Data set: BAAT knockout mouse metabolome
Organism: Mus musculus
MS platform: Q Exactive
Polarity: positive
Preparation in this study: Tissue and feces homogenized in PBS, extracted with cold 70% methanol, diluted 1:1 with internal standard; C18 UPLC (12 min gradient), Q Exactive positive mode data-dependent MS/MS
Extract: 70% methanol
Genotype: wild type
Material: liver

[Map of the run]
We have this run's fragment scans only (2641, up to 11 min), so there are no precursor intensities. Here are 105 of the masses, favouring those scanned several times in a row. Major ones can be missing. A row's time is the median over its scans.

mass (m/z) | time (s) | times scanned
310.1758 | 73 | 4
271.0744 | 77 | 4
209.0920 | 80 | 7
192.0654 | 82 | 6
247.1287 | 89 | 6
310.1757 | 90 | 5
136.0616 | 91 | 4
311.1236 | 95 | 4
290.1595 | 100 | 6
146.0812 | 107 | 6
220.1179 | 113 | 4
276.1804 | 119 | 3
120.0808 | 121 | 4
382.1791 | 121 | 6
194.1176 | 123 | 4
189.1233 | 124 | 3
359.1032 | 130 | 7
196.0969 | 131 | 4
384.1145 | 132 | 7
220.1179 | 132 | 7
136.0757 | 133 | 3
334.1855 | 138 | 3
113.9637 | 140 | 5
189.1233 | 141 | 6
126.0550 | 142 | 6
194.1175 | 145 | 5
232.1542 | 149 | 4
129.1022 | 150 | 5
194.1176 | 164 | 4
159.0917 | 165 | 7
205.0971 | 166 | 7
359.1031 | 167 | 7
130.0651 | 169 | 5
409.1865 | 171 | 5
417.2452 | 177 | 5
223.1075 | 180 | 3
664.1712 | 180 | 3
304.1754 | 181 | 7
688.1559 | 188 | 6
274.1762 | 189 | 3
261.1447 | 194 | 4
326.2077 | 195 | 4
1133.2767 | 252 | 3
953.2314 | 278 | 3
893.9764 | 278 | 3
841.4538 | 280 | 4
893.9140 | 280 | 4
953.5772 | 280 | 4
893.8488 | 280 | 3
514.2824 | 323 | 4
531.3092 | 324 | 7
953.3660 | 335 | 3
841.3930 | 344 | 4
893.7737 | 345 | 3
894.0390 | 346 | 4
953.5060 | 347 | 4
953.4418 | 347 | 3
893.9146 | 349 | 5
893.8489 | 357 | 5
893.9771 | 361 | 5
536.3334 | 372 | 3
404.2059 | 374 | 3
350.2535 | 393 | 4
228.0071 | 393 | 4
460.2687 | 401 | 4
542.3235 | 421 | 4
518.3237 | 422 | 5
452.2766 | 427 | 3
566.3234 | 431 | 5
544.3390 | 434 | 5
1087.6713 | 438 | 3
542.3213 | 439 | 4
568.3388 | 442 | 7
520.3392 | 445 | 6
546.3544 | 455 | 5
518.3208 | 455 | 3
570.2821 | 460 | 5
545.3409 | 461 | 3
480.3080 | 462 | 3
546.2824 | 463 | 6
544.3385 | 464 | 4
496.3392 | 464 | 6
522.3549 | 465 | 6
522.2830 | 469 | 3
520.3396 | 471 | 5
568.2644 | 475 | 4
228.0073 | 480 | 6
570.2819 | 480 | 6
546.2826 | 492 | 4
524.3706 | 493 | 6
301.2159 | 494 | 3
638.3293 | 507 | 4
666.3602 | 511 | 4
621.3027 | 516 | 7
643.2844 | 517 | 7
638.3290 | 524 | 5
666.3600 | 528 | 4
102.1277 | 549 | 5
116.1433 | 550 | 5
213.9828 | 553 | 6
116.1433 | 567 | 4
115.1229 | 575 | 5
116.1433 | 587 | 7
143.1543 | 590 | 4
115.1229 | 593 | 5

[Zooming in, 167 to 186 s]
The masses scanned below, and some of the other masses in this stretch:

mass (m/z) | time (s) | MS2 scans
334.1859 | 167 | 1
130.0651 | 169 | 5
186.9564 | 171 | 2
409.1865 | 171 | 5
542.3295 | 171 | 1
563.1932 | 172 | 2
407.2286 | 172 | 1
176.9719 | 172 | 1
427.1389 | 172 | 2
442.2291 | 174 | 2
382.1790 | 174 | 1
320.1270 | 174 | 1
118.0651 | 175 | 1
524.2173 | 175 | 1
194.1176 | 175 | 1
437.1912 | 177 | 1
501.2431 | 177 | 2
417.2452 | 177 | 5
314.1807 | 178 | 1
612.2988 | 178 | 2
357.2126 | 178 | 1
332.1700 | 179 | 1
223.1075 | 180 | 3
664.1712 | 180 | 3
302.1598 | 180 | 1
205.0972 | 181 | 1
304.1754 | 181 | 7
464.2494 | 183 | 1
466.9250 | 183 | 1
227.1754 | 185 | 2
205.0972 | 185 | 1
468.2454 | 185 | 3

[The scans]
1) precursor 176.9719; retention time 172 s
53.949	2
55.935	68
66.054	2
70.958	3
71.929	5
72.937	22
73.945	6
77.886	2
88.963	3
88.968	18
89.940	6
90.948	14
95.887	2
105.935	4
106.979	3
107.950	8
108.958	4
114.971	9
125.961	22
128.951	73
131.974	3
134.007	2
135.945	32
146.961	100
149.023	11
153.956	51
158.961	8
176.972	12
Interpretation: Reads as inorganic or metal-containing ion.

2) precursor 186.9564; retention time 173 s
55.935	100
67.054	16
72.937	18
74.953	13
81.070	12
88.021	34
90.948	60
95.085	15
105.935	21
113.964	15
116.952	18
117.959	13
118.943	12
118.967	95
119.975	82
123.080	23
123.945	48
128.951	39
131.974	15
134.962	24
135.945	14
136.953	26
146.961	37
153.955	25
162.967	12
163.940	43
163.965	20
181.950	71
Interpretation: Reads as inorganic or metal-containing ion.

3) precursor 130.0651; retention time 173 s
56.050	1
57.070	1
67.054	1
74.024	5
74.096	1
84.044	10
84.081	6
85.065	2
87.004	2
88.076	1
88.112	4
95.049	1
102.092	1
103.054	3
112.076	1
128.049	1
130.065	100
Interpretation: Ion formula probably C9H8N+. This spectrum alone may not be enough to confirm it.

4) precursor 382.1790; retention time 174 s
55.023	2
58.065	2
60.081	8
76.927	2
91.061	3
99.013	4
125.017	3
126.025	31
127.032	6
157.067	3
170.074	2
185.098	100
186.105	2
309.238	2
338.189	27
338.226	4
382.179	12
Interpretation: Reads as metal adduct ion.

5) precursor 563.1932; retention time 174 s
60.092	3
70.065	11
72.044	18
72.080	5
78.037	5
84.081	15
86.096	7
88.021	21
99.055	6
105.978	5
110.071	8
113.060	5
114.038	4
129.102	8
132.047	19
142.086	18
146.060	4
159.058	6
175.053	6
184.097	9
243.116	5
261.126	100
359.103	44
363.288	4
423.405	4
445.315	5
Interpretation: Low-mass fragments fit 142.086 C7H12NO2+, 129.102 C6H13N2O+, 113.060 C6H9O2+, 110.071 C5H8N3+, 99.055 C4H7N2O+, 86.096 C5H12N+, 84.081 C5H10N+, 72.044 C3H6NO+, 70.065 C4H8N+.

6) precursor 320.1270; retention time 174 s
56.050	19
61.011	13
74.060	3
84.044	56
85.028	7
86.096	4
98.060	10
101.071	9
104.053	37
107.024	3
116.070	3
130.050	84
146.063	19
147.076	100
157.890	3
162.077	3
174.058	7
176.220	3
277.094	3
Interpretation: Likely N-acetyl-methionyl-glutamine, CSCCC(NC(C)=O)C(=O)NC(CCC(N)=O)C(=O)O or a close isomer (C12H21N3O5S, [M+H]+). Likely class: Carboxylic acids and derivatives.
Annotated peaks: 174.058 = C7H12NO2S+ (C5H10N2O3 lost); 147.076 = C5H11N2O3+ (C7H11NO2S lost); 146.063 = C6H12NOS+ (C6H10N2O4 lost); 130.050 = C5H8NO3+ (C7H14N2O2S lost); 104.053 = C4H10NS+; 101.071 = C4H9N2O+; 98.060 = C5H8NO+; 85.028 = C4H5O2+; 84.044 = C4H6NO+; 61.011 = C2H5S+; 56.050 = C3H6N+

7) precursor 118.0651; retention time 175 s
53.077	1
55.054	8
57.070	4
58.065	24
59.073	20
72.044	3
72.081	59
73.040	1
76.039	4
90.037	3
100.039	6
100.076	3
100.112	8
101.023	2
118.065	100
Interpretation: Ion formula C8H8N+; adduct and structure open.

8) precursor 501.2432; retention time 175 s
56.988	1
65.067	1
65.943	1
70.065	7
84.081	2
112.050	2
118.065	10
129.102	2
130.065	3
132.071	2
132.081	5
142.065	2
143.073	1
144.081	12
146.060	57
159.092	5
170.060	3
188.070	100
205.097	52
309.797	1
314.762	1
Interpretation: Candidate ion formulas, none certain: C23H37N2O10+ 0.61. If C23H37N2O10+: fragments: 205.097 C11H13N2O2+, 188.070 C11H10NO2+, 159.092 C10H11N2+, 146.060 C9H8NO+, 144.081 C10H10N+, 132.081 C9H10N+, 118.065 C8H8N+, 70.065 C4H8N+.

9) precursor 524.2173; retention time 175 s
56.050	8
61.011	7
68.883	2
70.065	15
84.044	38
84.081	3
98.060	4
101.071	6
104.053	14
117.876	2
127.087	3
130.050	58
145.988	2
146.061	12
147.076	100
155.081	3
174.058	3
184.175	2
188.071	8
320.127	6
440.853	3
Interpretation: Low-mass fragments fit 147.076 C5H11N2O3+, 130.050 C5H8NO3+, 101.071 C4H9N2O+, 84.044 C4H6NO+, 70.065 C4H8N+, 56.050 C3H6N+. Possible markers: 84.044 (glutamate or glutamine fragment).

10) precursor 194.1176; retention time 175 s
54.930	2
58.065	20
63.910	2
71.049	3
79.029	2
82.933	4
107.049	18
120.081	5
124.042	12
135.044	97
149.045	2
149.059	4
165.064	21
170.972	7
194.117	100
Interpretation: Tentatively (4-carboxyphenyl)methyl-trimethylazanium, C[N+](C)(C)Cc1ccc(C(=O)O)cc1 (C11H16NO2, [M]+).
Annotated peaks: 194.117 = precursor; 135.044 = C8H7O2+ (C3H9N lost); 120.081 = C8H10N+ (C3H6O2 lost); 107.049 = C7H7O+ (C4H9NO lost); 58.065 = C3H8N+ (C8H8O2 lost)
Possible structures for C11H16NO2 [M]+ (probability): (4-carboxyphenyl)methyl-trimethylazanium, C[N+](C)(C)Cc1ccc(C(=O)O)cc1: 54%; (3-carboxyphenyl)methyl-trimethylazanium, C[N+](C)(C)Cc1cccc(C(=O)O)c1: 6%; something else: 40%

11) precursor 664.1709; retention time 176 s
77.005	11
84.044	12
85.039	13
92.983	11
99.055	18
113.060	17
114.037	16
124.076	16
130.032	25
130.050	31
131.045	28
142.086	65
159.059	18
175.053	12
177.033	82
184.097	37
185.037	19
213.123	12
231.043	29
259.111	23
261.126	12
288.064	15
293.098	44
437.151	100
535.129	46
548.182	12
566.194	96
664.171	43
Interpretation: Neutral losses: H3PO4 to 566.194, C5H7NO3 to 535.129. Low-mass fragments fit 142.086 C7H12NO2+, 130.050 C5H8NO3+, 124.076 C7H10NO+, 113.060 C6H9O2+, 99.055 C4H7N2O+, 85.039 C3H5N2O+, 84.044 C4H6NO+.

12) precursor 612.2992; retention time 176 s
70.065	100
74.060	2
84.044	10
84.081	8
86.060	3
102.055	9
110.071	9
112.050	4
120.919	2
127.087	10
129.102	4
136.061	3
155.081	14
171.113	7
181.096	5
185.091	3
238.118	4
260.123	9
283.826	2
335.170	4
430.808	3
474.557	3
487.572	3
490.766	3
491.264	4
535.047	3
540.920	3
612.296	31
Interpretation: Likely formula C26H41N7O10 ([M+H]+, ion C26H42N7O10+). Likely class: Polypeptides.
Annotated peaks: 612.296 = precursor; 260.123 = C10H18N3O5+; 238.118 = C11H16N3O3+; 181.096 = C9H13N2O2+; 171.113 = C8H15N2O2+; 155.081 = C7H11N2O2+; 127.087 = C6H11N2O+; 112.050 = C4H6N3O+; 110.071 = C5H8N3+; 102.055 = C4H8NO2+; 84.081 = C5H10N+; 84.044 = C4H6NO+; 70.065 = C4H8N+

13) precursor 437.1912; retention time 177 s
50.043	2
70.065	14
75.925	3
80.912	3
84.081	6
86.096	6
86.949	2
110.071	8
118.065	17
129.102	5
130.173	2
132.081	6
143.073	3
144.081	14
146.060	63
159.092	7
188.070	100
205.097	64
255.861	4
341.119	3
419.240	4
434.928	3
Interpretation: Candidate ion formulas, none certain: C21H29N2O8+ 0.56. If C21H29N2O8+: peaks explained: 205.097 C11H13N2O2+, 188.070 C11H10NO2+, 159.092 C10H11N2+, 146.060 C9H8NO+, 144.081 C10H10N+, 132.081 C9H10N+, 129.102 C6H13N2O+, 118.065 C8H8N+, 86.096 C5H12N+, 84.081 C5H10N+, 70.065 C4H8N+.

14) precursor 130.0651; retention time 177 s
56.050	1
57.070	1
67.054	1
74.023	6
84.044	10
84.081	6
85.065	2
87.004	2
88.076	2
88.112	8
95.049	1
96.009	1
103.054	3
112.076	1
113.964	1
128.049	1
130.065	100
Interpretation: Ion formula probably C9H8N+. This spectrum alone may not be enough to confirm it.

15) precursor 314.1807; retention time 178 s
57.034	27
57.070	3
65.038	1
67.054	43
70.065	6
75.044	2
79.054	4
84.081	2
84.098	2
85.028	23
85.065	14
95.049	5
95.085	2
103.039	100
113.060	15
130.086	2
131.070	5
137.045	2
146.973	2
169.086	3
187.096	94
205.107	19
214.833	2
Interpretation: Ion formula probably C12H28NO8+. This ion alone may not settle the call.
Annotated peaks: 205.107 = C9H17O5+; 187.096 = C9H15O4+; 131.070 = C6H11O3+; 113.060 = C6H9O2+; 103.039 = C4H7O3+; 95.049 = C6H7O+; 85.065 = C5H9O+; 85.028 = C4H5O2+; 70.065 = C4H8N+; 67.054 = C5H7+; 57.034 = C3H5O+

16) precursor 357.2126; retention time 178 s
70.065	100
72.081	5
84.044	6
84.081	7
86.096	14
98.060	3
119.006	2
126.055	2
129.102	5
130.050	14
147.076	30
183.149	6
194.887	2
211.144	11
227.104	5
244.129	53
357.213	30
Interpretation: Likely formula C16H28N4O5 ([M+H]+, ion C16H29N4O5+).
Annotated peaks: 357.213 = precursor; 244.129 = C10H18N3O4+ (C6H11NO lost); 211.144 = C11H19N2O2+ (C5H10N2O3 lost); 183.149 = C10H19N2O+ (C6H10N2O4 lost); 147.076 = C5H11N2O3+; 130.050 = C5H8NO3+; 129.102 = C6H13N2O+; 86.096 = C5H12N+; 84.081 = C5H10N+; 84.044 = C4H6NO+; 72.081 = C4H10N+; 70.065 = C4H8N+
Possible structures for C16H28N4O5 [M+H]+ (probability): Leu-Pro-Gln, CC(C)CC(N)C(=O)N1CCCC1C(=O)NC(CCC(N)=O)C(=O)O: 24%; Ile-Pro-Gln, CCC(C)C(N)C(=O)N1CCCC1C(=O)NC(CCC(N)=O)C(=O)O: 15%; something else: 61%

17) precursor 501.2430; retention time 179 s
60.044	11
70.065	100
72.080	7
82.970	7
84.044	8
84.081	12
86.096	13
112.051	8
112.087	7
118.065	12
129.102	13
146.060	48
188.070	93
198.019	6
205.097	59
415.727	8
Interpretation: Ion formula probably C24H33N6O6+. This spectrum alone may not be enough to confirm it.
Annotated peaks: 205.097 = C11H13N2O2+; 188.070 = C11H10NO2+; 146.060 = C9H8NO+; 129.102 = C6H13N2O+; 118.065 = C8H8N+; 112.087 = C5H10N3+; 112.051 = C4H6N3O+; 86.096 = C5H12N+; 84.081 = C5H10N+; 84.044 = C4H6NO+; 72.080 = C4H10N+; 70.065 = C4H8N+; 60.044 = C2H6NO+

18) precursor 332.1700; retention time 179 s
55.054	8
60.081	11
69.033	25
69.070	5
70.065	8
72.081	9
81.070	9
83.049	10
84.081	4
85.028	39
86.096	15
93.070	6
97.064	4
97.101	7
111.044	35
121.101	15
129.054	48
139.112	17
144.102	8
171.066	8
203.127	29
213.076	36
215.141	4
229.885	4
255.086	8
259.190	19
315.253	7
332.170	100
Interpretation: A weak lead: CAR 8:2;O3, C15H25NO7, [M+H]+.
Annotated peaks: 332.170 = precursor; 255.086 = C12H15O6+; 213.076 = C10H13O5+ (C5H13NO2 lost); 203.127 = C10H19O4+ (C5H7NO3 lost); 171.066 = C8H11O4+ (C7H15NO3 lost); 144.102 = C7H14NO2+ (C8H12O5 lost); 139.112 = C9H15O+ (C6H11NO6 lost); 129.054 = C6H9O3+; 121.101 = C9H13+; 111.044 = C6H7O2+; 97.101 = C7H13+; 97.064 = C6H9O+; 93.070 = C7H9+; 86.096 = C5H12N+; 85.028 = C4H5O2+; 84.081 = C5H10N+; 83.049 = C5H7O+; 81.070 = C6H9+; 72.081 = C4H10N+; 70.065 = C4H8N+; 69.070 = C5H9+; 69.033 = C4H5O+; 60.081 = C3H10N+; 55.054 = C4H7+

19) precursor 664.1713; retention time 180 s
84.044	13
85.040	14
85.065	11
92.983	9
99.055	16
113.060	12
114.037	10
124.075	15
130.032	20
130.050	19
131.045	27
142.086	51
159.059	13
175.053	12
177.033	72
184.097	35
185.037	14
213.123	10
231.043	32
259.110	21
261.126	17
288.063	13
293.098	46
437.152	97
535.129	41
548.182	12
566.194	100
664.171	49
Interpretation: Neutral losses: H3PO4 to 566.194, C5H7NO3 to 535.129. Low-mass fragments fit 142.086 C7H12NO2+, 130.050 C5H8NO3+, 124.075 C7H10NO+, 113.060 C6H9O2+, 99.055 C4H7N2O+, 85.065 C5H9O+, 85.040 C3H5N2O+, 84.044 C4H6NO+.

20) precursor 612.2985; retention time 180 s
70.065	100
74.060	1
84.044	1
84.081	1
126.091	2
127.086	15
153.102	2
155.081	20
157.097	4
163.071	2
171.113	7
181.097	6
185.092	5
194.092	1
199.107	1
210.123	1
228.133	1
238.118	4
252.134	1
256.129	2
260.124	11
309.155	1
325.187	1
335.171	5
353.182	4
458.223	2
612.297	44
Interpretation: Likely formula C26H41N7O10 ([M+H]+, ion C26H42N7O10+). Likely class: Polypeptides.
Annotated peaks: 612.297 = precursor; 260.124 = C10H18N3O5+; 185.092 = C8H13N2O3+; 181.097 = C9H13N2O2+; 171.113 = C8H15N2O2+; 155.081 = C7H11N2O2+; 127.086 = C6H11N2O+; 70.065 = C4H8N+

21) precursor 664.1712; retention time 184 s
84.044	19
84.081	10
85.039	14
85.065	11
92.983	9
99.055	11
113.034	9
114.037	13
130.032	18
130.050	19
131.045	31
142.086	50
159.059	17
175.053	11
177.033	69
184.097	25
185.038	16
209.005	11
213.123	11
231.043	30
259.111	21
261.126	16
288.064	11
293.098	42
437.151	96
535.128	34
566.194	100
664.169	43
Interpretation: Neutral losses: H3PO4 to 566.194, C5H7NO3 to 535.128. Low-mass fragments fit 142.086 C7H12NO2+, 130.050 C5H8NO3+, 113.034 C4H5N2O2+, 99.055 C4H7N2O+, 85.065 C5H9O+, 85.039 C3H5N2O+, 84.081 C5H10N+, 84.044 C4H6NO+. Possible markers: 84.044 (glutamate or glutamine fragment).

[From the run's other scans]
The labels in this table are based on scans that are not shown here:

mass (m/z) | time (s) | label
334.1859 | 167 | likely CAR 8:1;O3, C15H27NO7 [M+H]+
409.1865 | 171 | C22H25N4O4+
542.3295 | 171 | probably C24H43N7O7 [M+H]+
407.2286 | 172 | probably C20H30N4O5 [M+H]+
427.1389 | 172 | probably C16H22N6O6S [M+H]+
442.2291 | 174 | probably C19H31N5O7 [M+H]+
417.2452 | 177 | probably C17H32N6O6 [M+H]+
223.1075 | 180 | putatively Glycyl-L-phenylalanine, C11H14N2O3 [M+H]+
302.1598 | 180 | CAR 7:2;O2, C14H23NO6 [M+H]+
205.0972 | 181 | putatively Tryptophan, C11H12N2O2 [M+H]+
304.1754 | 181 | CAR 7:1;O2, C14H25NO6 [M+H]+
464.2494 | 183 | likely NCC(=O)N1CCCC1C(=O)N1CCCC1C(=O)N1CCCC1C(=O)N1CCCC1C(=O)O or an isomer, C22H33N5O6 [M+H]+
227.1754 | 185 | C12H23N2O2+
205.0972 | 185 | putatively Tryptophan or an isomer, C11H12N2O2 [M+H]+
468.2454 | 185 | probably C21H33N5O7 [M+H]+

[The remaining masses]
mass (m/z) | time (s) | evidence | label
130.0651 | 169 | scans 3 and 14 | tentatively C9H8N+
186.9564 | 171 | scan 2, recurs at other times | probably an inorganic or metal-containing ion (perhaps background, or a peak's tail)
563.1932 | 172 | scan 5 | unlabelled
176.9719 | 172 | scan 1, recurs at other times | probably an inorganic or metal-containing ion (perhaps background, or a peak's tail)
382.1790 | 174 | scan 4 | probably a metal adduct ion
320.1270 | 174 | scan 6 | likely N-acetyl-methionyl-glutamine or an isomer, C12H21N3O5S [M+H]+
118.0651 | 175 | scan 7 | probably C8H8N+
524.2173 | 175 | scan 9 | unlabelled
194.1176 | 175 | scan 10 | tentatively (4-carboxyphenyl)methyl-trimethylazanium, C11H16NO2 [M]+, usually a lab contaminant
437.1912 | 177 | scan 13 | unlabelled
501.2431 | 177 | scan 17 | tentatively C24H33N6O6+
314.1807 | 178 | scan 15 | tentatively C12H28NO8+
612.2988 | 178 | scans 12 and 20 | probably C26H41N7O10 [M+H]+
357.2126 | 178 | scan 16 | probably C16H28N4O5 [M+H]+
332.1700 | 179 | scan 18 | tentatively CAR 8:2;O3, C15H25NO7 [M+H]+
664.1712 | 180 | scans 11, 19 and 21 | unlabelled
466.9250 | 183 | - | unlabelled